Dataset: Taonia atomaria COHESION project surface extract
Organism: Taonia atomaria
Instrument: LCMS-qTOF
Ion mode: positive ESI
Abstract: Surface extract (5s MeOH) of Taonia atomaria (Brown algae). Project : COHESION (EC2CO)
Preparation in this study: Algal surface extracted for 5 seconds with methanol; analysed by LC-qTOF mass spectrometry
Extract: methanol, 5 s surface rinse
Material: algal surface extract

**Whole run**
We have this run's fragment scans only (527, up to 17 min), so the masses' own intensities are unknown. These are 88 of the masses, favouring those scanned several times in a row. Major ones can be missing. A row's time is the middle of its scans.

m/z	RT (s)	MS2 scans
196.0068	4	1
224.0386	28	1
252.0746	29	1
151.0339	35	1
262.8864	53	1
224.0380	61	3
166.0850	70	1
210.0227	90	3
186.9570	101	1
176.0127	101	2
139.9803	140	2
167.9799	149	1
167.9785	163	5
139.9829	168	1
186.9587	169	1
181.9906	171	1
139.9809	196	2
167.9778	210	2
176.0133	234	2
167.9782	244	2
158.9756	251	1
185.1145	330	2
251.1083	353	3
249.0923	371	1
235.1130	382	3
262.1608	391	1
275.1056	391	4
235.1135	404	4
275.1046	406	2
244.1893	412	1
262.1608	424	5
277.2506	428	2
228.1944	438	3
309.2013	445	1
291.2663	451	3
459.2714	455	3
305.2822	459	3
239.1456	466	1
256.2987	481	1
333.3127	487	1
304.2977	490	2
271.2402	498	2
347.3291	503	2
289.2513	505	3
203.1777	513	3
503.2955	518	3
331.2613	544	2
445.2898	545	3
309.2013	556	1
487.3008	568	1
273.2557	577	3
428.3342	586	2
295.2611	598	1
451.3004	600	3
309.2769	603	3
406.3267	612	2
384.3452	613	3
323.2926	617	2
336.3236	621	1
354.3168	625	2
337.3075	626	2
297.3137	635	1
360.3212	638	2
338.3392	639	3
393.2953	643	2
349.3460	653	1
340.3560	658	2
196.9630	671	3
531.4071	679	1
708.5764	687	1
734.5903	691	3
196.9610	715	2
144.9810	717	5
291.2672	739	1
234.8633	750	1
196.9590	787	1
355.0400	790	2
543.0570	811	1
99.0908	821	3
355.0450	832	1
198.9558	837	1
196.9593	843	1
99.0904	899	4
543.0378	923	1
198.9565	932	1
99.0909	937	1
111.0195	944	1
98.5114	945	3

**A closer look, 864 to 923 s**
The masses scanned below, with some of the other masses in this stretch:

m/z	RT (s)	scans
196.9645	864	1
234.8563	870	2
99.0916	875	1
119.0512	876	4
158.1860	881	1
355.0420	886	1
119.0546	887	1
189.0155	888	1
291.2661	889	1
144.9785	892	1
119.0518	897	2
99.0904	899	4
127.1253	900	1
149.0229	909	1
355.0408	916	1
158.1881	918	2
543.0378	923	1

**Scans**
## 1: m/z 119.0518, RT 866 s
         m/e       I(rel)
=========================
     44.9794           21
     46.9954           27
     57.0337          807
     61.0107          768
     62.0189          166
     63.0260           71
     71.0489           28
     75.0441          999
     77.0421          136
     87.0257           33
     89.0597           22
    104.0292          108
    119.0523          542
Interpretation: The ion is C5H11OS+.
Assigned peaks: 57.0337 C3H5O+ (C2H6S lost); 61.0107 C2H5S+ (C3H6O lost); 63.0260 C2H7S+ (C3H4O lost); 77.0421 C3H9S+ (C2H2O lost); 119.0523 C5H11OS+ (precursor)

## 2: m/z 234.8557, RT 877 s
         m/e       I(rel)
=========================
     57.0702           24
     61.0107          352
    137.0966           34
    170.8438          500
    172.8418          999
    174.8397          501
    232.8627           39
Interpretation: Reads as inorganic or metal-containing ion.

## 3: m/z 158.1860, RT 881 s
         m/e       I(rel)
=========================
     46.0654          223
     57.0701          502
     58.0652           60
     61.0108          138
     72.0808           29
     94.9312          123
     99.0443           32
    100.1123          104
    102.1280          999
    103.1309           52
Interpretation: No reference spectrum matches. No formula scored well.

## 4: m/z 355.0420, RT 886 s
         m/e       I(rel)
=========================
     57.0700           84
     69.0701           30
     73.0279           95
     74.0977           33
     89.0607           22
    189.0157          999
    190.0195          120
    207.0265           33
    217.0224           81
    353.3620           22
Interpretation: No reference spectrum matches. No formula scored well. Fragments with one fitting formula: 73.0279 C3H5O2+, 57.0700 C4H9+.

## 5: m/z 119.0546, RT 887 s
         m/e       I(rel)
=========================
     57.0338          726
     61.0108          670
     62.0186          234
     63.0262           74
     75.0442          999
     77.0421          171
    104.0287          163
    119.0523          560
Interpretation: C5H11OS+; most likely C5H10OS as [M+H]+. No structure assigned.
Assigned peaks: 57.0338 C3H5O+ (C2H6S lost); 61.0108 C2H5S+ (C3H6O lost); 63.0262 C2H7S+ (C3H4O lost); 77.0421 C3H9S+ (C2H2O lost); 119.0523 C5H11OS+ (precursor)

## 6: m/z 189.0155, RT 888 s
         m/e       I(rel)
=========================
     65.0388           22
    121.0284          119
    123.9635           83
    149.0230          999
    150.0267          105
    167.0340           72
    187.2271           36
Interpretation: Ion formula probably C8H6NaO4+. A better scan would help confirm this.
Structure candidates for C8H6O4 [M+Na]+, most likely first: Terephthalic acid, O=C(O)c1ccc(C(=O)O)cc1 0.17; not listed 0.83
Assigned peaks: 121.0284 C7H5O2+ (CHNaO2 lost); 149.0230 C8H5O3+ (HNaO lost)

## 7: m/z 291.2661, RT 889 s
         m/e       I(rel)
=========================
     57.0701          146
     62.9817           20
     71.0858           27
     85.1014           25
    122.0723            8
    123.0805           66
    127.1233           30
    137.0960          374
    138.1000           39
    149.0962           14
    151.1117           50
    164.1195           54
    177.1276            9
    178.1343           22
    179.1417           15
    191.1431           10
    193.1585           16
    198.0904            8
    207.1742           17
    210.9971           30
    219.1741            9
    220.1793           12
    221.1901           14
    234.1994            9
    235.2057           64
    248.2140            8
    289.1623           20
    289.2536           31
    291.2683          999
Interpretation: Ion formula probably C20H35O+.
Assigned peaks: 57.0701 C4H9+; 71.0858 C5H11+; 85.1014 C6H13+; 123.0805 C8H11O+; 137.0960 C9H13O+; 151.1117 C10H15O+; 164.1195 C11H16O+•; 193.1585 C13H21O+ (C7H14 lost); 207.1742 C14H23O+ (C6H12 lost); 235.2057 C16H27O+ (C4H8 lost); 291.2683 C20H35O+ (precursor)

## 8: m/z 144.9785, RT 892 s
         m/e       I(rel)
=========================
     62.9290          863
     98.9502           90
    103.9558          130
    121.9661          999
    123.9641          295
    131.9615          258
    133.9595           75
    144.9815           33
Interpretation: Reads as inorganic or metal-containing ion.

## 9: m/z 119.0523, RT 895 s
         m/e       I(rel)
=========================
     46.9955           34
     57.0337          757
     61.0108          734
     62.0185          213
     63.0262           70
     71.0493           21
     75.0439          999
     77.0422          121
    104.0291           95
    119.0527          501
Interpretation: The ion is C5H11OS+. Likely class: Organooxygen compounds.
Assigned peaks: 57.0337 C3H5O+ (C2H6S lost); 61.0108 C2H5S+ (C3H6O lost); 63.0262 C2H7S+ (C3H4O lost); 77.0422 C3H9S+ (C2H2O lost); 119.0527 C5H11OS+ (precursor)

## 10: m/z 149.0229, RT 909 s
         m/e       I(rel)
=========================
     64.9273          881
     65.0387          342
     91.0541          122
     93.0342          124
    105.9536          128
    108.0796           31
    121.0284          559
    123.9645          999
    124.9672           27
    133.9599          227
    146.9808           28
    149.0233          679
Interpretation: The ion is C8H5O3+. Much of the strong signal is not assigned to this ion.

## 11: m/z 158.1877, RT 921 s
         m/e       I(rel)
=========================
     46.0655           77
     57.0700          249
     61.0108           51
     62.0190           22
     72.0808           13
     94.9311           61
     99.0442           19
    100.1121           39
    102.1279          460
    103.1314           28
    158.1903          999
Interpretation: C10H24N+; most likely C10H23N as [M+H]+. No structure assigned.
Structure candidates for C10H23N [M+H]+, most likely first: N-butyl-N-ethylbutan-1-amine, CCCCN(CC)CCCC 0.06; N,N-dipropylbutan-1-amine, CCCCN(CCC)CCC 0.04; not listed 0.90
Assigned peaks: 46.0655 C2H8N+; 57.0700 C4H9+; 100.1121 C6H14N+ (C4H10 lost); 102.1279 C6H16N+ (C4H8 lost); 158.1903 C10H24N+ (precursor)

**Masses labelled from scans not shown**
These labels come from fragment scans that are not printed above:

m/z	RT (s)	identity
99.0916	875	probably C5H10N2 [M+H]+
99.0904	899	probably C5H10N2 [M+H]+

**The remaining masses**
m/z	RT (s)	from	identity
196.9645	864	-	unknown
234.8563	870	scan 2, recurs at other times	probably an inorganic or metal-containing ion (perhaps background, or a peak's tail)
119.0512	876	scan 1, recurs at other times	C5H11OS+ (perhaps background, or a peak's tail)
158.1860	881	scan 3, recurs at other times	unknown (perhaps background, or a peak's tail)
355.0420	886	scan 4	unknown
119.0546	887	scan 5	probably C5H10OS [M+H]+
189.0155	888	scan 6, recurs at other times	tentatively C8H6NaO4+ (perhaps background, or a peak's tail)
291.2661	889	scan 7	tentatively C20H35O+
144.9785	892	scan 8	probably an inorganic or metal-containing ion
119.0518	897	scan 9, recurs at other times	C5H11OS+ (perhaps background, or a peak's tail)
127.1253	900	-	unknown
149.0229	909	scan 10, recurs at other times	probably C8H5O3+ (the spectrum may be mixed) (perhaps background, or a peak's tail)
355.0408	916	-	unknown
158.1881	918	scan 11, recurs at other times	probably C10H23N [M+H]+ (perhaps background, or a peak's tail)
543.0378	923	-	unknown